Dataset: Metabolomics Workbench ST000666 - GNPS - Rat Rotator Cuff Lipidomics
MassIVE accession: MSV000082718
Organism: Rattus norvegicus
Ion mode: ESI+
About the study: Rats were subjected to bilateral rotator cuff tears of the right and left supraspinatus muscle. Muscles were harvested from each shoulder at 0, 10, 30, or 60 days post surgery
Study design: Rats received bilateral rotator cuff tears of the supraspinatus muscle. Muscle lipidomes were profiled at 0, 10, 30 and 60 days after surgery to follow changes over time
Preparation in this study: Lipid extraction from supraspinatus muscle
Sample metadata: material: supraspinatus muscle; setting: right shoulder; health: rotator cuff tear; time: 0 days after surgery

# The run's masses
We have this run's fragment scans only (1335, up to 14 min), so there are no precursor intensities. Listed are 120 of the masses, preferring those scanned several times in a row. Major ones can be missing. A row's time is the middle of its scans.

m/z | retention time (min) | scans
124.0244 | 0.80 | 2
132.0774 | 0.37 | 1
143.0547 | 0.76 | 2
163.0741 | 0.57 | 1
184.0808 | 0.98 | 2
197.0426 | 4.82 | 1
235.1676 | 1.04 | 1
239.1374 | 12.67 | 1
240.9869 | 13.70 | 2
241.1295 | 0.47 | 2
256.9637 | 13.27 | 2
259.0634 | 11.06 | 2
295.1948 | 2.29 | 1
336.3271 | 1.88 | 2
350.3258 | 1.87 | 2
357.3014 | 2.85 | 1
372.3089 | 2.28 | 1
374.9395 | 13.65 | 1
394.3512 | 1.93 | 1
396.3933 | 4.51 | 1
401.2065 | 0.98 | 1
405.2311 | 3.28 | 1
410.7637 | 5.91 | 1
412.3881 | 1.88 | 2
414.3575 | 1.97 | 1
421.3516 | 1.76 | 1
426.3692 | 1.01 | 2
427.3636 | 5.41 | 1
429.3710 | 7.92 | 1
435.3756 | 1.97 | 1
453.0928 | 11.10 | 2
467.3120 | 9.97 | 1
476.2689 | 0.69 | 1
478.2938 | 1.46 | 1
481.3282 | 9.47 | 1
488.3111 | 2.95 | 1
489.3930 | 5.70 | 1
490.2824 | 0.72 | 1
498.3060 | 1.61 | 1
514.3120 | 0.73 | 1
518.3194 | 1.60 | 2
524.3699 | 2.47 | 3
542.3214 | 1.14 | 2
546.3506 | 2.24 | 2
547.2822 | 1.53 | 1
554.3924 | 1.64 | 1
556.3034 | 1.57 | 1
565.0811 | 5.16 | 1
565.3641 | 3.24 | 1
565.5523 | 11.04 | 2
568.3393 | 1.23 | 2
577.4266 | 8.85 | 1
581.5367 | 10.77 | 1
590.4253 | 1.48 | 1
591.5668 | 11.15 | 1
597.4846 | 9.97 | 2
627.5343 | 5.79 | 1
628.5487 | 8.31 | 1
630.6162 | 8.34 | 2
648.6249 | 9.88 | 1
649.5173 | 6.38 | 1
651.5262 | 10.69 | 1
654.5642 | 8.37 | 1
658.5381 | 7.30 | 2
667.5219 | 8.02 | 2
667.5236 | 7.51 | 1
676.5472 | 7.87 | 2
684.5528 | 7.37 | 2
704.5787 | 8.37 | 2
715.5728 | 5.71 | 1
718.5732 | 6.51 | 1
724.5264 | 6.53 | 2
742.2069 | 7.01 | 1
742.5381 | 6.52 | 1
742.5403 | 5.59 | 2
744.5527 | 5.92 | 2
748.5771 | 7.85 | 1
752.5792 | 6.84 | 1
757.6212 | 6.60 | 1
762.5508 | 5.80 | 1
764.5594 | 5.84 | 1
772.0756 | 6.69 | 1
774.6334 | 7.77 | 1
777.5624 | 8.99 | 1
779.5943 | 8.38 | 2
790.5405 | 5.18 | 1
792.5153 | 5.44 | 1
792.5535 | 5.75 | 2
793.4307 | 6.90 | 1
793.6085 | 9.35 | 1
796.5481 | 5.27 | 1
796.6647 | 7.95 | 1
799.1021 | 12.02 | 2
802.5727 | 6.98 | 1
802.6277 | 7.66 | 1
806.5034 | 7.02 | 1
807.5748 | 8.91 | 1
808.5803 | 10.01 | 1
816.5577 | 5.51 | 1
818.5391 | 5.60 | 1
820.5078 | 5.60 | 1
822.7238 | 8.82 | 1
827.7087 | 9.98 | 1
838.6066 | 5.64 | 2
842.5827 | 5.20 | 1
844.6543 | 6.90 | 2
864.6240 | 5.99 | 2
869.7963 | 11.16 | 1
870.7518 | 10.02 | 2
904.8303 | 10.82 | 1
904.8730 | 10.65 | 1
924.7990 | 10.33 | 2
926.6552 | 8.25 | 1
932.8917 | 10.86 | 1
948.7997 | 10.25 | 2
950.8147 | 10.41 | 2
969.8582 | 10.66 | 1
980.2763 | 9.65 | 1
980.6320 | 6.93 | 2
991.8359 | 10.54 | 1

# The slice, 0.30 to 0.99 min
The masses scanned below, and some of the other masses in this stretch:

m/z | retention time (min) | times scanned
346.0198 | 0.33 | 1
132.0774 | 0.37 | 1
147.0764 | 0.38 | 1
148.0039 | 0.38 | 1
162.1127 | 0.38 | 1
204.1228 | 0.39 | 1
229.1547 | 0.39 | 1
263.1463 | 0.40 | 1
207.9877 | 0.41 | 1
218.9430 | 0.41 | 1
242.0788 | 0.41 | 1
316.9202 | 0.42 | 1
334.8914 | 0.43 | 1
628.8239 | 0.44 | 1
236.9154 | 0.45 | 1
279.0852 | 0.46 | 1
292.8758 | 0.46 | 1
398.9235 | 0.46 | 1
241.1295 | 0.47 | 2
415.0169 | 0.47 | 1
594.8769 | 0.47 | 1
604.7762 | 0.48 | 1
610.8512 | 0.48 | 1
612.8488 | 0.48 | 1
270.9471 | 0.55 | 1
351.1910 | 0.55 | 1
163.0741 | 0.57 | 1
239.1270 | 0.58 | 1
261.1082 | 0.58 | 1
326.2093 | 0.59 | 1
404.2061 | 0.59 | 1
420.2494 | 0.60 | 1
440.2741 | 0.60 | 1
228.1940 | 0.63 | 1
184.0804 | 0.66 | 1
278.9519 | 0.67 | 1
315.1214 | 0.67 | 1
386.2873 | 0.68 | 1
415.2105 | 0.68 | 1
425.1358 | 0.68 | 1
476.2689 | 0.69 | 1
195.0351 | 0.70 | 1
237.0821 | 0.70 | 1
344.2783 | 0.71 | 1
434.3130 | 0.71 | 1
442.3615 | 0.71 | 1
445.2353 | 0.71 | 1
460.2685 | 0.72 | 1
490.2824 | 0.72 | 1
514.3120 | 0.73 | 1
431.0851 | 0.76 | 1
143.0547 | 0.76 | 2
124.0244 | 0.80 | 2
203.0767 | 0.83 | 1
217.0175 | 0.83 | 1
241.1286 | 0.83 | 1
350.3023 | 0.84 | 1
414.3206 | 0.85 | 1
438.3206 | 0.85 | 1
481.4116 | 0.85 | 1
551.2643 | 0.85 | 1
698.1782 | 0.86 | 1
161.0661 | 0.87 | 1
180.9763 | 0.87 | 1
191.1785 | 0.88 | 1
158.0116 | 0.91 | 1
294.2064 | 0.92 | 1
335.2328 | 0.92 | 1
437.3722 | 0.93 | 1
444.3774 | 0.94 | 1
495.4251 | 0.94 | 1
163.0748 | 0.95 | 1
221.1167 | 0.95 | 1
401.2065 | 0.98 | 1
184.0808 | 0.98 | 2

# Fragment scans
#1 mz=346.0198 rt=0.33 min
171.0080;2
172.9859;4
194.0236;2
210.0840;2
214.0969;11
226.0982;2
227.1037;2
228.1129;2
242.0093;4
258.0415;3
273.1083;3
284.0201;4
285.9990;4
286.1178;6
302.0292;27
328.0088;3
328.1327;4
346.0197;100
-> Precursor loses H2O to 328.0088, C2H4O2 to 285.9990.

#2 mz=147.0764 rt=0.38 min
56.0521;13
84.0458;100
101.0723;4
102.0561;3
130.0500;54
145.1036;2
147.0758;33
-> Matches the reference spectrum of Glutamine. Formula C5H10N2O3, ion [M+H]+, structure NC(CCC(=N)O)C(=O)O.
Peak assignments: 147.0758 precursor | 130.0500 C5H8NO3+ (NH3 lost)

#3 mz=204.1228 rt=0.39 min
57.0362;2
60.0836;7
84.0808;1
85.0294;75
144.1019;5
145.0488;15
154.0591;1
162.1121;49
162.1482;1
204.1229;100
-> C9H17NO4, [M+H]+: Acetylcarnitine or an isomer (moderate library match). CC(=O)OC(CC(=O)[O-])C[N+](C)(C)C.
Peak assignments: 204.1229 precursor | 145.0488 C6H9O4+ (C3H9N lost) | 144.1019 C7H14NO2+ (C2H4O2 lost) | 85.0294 C4H5O2+ | 84.0808 C5H10N+

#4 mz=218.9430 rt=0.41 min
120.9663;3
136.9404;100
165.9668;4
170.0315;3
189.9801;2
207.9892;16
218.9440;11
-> Likely inorganic or metal-containing ion. Estimated probability 0.65.

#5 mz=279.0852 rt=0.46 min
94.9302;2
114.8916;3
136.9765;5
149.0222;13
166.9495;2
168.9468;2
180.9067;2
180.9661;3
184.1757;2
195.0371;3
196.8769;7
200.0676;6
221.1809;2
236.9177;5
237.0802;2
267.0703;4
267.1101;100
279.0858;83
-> Composition C10H16KN4O3+; not identified further. This ion alone may not settle the call. Much of the strong signal is not assigned to this ion.

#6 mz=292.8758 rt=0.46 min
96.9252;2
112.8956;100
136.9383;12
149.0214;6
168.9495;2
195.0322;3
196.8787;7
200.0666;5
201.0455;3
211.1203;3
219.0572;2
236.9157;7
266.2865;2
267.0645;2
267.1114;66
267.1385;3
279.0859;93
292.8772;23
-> Likely salt cluster ion: C2H6O6ClPNaK2+. A better scan would help confirm this. Estimated probability 0.95.

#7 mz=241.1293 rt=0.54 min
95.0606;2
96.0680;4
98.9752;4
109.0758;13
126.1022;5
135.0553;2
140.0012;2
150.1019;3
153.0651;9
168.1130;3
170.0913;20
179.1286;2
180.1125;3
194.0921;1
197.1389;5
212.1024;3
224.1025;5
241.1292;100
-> Putatively Anserine (C10H16N4O3, [M+H]+): Cn1cncc1CC(N=C(O)CCN)C(=O)O A positional isomer or stereoisomer could give the same spectrum.
Peak assignments: 241.1292 precursor | 224.1025 C10H14N3O3+ (NH3 lost) | 212.1024 C9H14N3O3+ (CH3N lost) | 197.1389 C9H17N4O+ (CO2 lost) | 194.0921 C9H12N3O2+ (CH5NO lost) | 180.1125 C9H14N3O+ (CH3NO2 lost) | 179.1286 C9H15N4+ (CH2O3 lost) | 168.1130 C8H14N3O+ (C2H3NO2 lost) | 153.0651 C7H9N2O2+ from *C(Cc1cncn1C)C(=O)O | 150.1019 C8H12N3+ (C2H5NO3 lost) | 126.1022 C6H12N3+ | 109.0758 C6H9N2+ | 95.0606 C5H7N2+ from *Cc1cncn1C

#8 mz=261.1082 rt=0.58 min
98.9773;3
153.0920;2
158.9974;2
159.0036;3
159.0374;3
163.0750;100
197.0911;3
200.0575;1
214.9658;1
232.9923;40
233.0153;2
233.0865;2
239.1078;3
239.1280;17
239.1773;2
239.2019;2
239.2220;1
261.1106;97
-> Likely formula C13H18O4 ([M+Na]+, ion C13H18NaO4+). Estimated probability 0.81. Likely class: Benzene and substituted derivatives. This ion alone may not settle the call.
Peak assignments: 261.1106 precursor | 163.0750 C10H11O2+ (C3H7NaO2 lost)

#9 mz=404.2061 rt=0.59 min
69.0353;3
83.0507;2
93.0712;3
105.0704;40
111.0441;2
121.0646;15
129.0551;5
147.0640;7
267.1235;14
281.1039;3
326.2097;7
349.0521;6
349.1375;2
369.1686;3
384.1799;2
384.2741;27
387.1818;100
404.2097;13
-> Likely formula C22H26O6 ([M+NH4]+, ion C22H30NO6+). Estimated probability 0.97.
Chance of each structure for C22H26O6 [M+NH4]+: Cc1ccc(C2OC3COC(c4ccc(C)cc4)OC3C(C(O)CO)O2)cc1 (0.47) | Cc1cccc(C2OC3COC(c4cccc(C)c4)OC3C(C(O)CO)O2)c1 (0.06) | Cc1ccccc1C1OC2COC(c3ccccc3C)OC2C(C(O)CO)O1 (0.05) | Cc1ccc(C2OCC(C3OC(c4ccc(C)cc4)OC3C(O)CO)O2)cc1 (0.04) | something else (0.38)
Peak assignments: 404.2097 precursor | 387.1818 C22H27O6+ (NH3 lost) | 267.1235 C14H19O5+ | 129.0551 C6H9O3+ | 121.0646 C8H9O+ | 105.0704 C8H9+

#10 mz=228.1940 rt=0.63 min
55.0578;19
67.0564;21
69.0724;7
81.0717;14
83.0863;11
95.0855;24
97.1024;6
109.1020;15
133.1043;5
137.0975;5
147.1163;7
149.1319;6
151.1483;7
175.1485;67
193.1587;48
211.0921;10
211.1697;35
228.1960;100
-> Composition C13H26NO2+; not identified further. Estimated probability 1.00. Likely class: Fatty Acyls.
Peak assignments: 228.1960 precursor | 211.1697 C13H23O2+ (NH3 lost) | 193.1587 C13H21O+ (H2O + NH3 lost) | 175.1485 C13H19+ (2 H2O + NH3 lost) | 151.1483 C11H19+ (C2H7NO2 lost) | 149.1319 C11H17+ | 147.1163 C11H15+ | 109.1020 C8H13+ | 95.0855 C7H11+ | 83.0863 C6H11+

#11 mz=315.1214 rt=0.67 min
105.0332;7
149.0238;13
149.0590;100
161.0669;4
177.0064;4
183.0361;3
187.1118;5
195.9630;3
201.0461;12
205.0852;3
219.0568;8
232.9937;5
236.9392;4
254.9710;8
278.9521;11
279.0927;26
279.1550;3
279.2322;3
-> Tentatively Diethylene glycol dibenzoate, O=C(OCCOCCOC(=O)c1ccccc1)c1ccccc1 or a related isomer (C18H18O5, [M+H]+). Estimated probability 0.66.
Chance of each structure for C18H18O5 [M+H]+: Diethylene glycol dibenzoate, O=C(OCCOCCOC(=O)c1ccccc1)c1ccccc1 (0.47) | something else (0.53)
Peak assignments: 187.1118 C13H15O+ | 149.0590 C9H9O2+ | 149.0238 C8H5O3+ | 105.0332 C7H5O+

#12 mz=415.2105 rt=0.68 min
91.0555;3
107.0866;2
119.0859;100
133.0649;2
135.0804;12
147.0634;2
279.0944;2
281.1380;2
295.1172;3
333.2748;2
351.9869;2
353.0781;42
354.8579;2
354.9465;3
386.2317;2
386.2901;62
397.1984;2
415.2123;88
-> Tentative composition C24H31O6+. Estimated probability 0.60.
Chance of each structure: CCc1ccc(C2OC3COC(c4ccc(CC)cc4)OC3C(C(O)CO)O2)cc1 as [M+H]+ (0.21) | Schizandrin, COc1cc2c(c(OC)c1OC)-c1c(cc(OC)c(OC)c1OC)CC(C)(O)C(C)C2 as [M+H-H2O]+ (0.12) | Dimethyldibenzylidene sorbitol, Cc1ccc(C2OC3COC(c4ccc(C)c(C)c4)OC3C(C(O)CO)O2)cc1C as [M+H]+ (0.11) | Cc1cc(C)cc(C2OC3COC(c4cc(C)cc(C)c4)OC3C(C(O)CO)O2)c1 as [M+H]+ (0.05) | CCc1cccc(C2OC3COC(c4cccc(CC)c4)OC3C(C(O)CO)O2)c1 as [M+H]+ (0.05) | something else (0.46)
Peak assignments: 415.2123 precursor | 135.0804 C9H11O+ | 119.0859 C9H11+

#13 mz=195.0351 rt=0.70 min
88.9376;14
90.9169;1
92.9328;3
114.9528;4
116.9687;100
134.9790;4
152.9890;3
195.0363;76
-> Likely inorganic or metal-containing ion. Estimated probability 0.80.

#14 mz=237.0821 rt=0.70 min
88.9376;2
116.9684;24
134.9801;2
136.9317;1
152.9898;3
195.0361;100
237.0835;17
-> Likely inorganic or metal-containing ion. Estimated probability 0.93.

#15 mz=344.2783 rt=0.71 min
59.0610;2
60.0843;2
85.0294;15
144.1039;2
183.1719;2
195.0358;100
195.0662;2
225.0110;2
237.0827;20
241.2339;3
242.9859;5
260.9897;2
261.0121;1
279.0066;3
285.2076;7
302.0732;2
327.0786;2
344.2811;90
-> Tentative composition C19H38NO4+. Much of the strong signal is not assigned to this ion.

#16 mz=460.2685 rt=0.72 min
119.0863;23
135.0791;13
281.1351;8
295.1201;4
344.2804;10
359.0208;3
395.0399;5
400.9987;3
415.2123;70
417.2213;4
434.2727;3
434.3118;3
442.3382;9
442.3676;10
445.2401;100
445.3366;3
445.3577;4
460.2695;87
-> Precursor loses C2H7N to 415.2123. Small ions: 119.0863 C9H11+.

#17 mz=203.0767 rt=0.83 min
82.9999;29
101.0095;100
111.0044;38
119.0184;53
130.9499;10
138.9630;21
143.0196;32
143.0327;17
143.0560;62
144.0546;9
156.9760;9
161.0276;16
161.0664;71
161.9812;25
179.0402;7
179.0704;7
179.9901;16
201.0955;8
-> Precursor loses C2H2O to 161.0664, C2H4O2 to 143.0560.

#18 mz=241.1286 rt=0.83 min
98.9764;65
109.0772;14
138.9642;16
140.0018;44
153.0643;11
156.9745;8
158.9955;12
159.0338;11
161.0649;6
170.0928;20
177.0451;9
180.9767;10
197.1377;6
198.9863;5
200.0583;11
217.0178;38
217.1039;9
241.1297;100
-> Tentative composition C10H17N4O3+. Much of the strong signal is not assigned to this ion.

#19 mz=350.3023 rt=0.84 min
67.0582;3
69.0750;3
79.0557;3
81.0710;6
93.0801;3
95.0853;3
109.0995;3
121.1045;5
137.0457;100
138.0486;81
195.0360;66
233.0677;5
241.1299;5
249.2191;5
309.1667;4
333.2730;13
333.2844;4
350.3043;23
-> Composition C22H40NO2+; not identified further. A better scan would help confirm this.

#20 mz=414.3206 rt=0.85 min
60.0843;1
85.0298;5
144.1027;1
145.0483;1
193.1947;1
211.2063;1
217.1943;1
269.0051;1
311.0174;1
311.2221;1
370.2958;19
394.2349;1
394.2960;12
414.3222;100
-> Formula candidates: C23H44NO5+ 0.77. Top candidate: [M+H]+ of C23H43NO5. Under C23H44NO5+: fragments: 370.2958 C21H40NO4+, 311.2221 C18H31O4+, 211.2063 C14H27O+, 144.1027 C7H14NO2+.

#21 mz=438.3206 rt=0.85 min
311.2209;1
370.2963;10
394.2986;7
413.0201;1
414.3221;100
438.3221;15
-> Formula candidates: C25H44NO5+ 0.79.

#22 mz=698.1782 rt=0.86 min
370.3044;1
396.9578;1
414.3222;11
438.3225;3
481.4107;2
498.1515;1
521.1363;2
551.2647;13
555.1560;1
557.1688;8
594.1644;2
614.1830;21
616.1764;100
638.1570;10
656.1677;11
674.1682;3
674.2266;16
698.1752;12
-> Precursor loses C2H2O to 656.1677, C2H4O2 to 638.1570.

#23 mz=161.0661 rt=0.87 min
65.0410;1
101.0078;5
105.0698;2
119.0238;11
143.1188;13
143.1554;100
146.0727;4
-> No confident match or formula.

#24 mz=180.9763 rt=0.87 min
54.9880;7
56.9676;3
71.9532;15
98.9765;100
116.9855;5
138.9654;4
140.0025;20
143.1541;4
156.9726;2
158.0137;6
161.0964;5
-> Likely inorganic or metal-containing ion. Estimated probability 0.80.

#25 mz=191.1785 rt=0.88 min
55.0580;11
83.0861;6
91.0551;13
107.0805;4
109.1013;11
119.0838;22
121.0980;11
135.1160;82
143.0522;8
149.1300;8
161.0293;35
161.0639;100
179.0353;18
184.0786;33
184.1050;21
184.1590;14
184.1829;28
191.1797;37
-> Composition C14H23+; not identified further. A better scan would help confirm this. Much of the strong signal is not assigned to this ion.

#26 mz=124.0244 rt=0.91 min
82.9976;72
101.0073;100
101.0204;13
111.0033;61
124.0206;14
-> Likely magnesium adduct ion: MgC4H6NO2+. Estimated probability 0.80.

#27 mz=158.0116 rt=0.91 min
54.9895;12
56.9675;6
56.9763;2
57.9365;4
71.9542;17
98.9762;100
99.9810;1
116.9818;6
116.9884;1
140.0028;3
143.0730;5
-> Likely inorganic or metal-containing ion. Estimated probability 0.80.

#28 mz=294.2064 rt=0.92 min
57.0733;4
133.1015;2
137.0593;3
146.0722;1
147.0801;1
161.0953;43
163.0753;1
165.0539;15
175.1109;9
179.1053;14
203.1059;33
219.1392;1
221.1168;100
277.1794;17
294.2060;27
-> Composition C17H28NO3+; not identified further. Estimated probability 1.00.
Peak assignments: 294.2060 precursor | 277.1794 C17H25O3+ (NH3 lost) | 221.1168 C13H17O3+ (C4H11N lost) | 175.1109 C12H15O+ | 165.0539 C9H9O3+ | 161.0953 C11H13O+

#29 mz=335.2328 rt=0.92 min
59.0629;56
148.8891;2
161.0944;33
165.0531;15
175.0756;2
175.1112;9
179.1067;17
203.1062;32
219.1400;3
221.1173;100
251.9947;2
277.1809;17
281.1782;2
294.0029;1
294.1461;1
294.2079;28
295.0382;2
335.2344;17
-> Composition C19H31N2O3+; not identified further. This ion alone may not settle the call. Estimated probability 0.93.
Peak assignments: 335.2344 precursor | 294.2079 C17H28NO3+ (C2H3N lost) | 277.1809 C17H25O3+ (C2H6N2 lost) | 221.1173 C13H17O3+ | 203.1062 C13H15O2+ | 179.1067 C11H15O2+ | 175.1112 C12H15O+

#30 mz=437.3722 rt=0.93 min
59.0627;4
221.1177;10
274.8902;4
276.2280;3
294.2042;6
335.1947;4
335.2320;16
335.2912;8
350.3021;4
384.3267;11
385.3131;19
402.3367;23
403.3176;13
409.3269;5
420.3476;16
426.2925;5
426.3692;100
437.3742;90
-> Tentative composition C26H49N2O3+. A better scan would help confirm this.

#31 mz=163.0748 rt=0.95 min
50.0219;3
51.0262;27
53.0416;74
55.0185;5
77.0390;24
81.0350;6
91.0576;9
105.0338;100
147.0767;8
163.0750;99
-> Tentative composition C10H11O2+. May be an in-source fragment. Estimated probability 0.63.
Peak assignments: 163.0750 precursor | 105.0338 C7H5O+ (C3H6O lost) | 77.0390 C6H5+ (C4H6O2 lost) | 55.0185 C3H3O+

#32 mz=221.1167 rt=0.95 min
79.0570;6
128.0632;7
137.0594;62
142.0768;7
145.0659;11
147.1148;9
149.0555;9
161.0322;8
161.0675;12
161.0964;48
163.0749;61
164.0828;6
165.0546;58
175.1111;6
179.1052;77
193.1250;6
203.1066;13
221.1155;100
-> Precursor loses H2O to 203.1066, C4H8 to 165.0546, C2H4O2 to 161.0964.

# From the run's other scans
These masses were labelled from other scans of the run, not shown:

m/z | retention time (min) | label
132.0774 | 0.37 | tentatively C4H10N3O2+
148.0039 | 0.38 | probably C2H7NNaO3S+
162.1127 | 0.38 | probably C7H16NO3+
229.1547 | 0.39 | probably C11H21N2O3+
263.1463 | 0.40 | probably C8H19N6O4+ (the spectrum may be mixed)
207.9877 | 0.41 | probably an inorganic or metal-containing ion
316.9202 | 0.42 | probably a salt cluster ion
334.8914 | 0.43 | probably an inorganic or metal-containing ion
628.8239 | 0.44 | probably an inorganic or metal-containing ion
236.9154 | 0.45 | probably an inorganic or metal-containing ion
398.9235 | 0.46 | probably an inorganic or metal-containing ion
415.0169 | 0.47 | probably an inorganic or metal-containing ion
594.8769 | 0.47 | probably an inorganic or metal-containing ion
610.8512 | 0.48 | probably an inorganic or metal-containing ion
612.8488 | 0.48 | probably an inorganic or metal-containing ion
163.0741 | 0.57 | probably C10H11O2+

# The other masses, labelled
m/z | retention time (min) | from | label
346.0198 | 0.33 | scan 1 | unassigned
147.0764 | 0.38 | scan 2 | putatively Glutamine, C5H10N2O3 [M+H]+
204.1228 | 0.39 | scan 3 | tentatively Acetylcarnitine or an isomer, C9H17NO4 [M+H]+
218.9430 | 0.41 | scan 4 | probably an inorganic or metal-containing ion
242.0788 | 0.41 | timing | probably [M+K]+ of the molecule that gives 204.1228 (tentatively Acetylcarnitine or an isomer)
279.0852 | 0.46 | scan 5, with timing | probably [M+K]+ of the molecule that gives 241.1295 (putatively Anserine)
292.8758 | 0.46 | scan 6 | probably a salt cluster ion
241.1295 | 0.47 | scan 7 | putatively Anserine, C10H16N4O3 [M+H]+
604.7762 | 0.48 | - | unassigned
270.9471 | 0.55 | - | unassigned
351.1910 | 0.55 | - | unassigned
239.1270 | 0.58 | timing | probably [M+H]+ of the molecule that gives 261.1082 (C13H18O4)
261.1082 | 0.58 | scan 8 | probably C13H18O4 [M+Na]+
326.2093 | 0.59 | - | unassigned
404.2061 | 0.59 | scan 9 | probably C22H26O6 [M+NH4]+
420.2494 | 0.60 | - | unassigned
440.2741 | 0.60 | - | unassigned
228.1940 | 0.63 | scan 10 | C13H26NO2+
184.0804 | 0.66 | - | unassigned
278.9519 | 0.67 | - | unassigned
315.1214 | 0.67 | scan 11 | tentatively Diethylene glycol dibenzoate or an isomer, C18H18O5 [M+H]+, usually a lab contaminant
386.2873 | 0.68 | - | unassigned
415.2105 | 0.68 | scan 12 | tentatively C24H31O6+
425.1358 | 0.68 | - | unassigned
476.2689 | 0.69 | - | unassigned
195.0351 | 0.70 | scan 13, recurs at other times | probably an inorganic or metal-containing ion (perhaps background, or a peak's tail)
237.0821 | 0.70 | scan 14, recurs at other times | probably an inorganic or metal-containing ion (perhaps background, or a peak's tail)
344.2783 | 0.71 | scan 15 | tentatively C19H38NO4+ (the spectrum may be mixed)
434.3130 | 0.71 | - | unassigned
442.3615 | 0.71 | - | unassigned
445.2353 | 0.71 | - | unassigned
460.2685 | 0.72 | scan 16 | unassigned
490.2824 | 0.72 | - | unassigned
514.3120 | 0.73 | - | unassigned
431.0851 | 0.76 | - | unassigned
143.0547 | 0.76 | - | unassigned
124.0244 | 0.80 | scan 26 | probably a magnesium adduct ion
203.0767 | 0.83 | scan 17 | unassigned
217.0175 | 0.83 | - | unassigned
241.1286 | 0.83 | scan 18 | tentatively C10H17N4O3+ (the spectrum may be mixed)
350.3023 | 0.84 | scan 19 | probably C22H40NO2+
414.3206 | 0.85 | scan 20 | unassigned
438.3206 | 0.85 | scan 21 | unassigned
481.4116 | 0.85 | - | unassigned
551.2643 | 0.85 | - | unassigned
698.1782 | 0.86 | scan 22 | unassigned
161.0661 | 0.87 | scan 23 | unassigned
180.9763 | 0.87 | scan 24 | probably an inorganic or metal-containing ion
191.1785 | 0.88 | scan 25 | probably C14H23+ (the spectrum may be mixed)
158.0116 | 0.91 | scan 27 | probably an inorganic or metal-containing ion
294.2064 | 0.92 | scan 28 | C17H28NO3+
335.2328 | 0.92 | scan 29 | probably C19H31N2O3+
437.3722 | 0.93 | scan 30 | tentatively C26H49N2O3+
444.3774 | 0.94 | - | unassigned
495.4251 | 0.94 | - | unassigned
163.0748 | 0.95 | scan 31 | tentatively C10H11O2+
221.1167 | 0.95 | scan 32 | unassigned
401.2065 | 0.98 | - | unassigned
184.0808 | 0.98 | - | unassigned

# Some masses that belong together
- At 0.39 min, 2 masses probably come from one molecule, tentatively Acetylcarnitine or an isomer (C9H17NO4): 204.1228 [M+H]+ and 242.0788 [M+K]+.
- At 0.47 min, 2 masses probably come from one molecule, putatively Anserine (C10H16N4O3): 241.1295 [M+H]+ and 279.0852 [M+K]+.
- At 0.58 min, 2 masses probably come from one molecule, C13H18O4: 261.1082 [M+Na]+ and 239.1270 [M+H]+.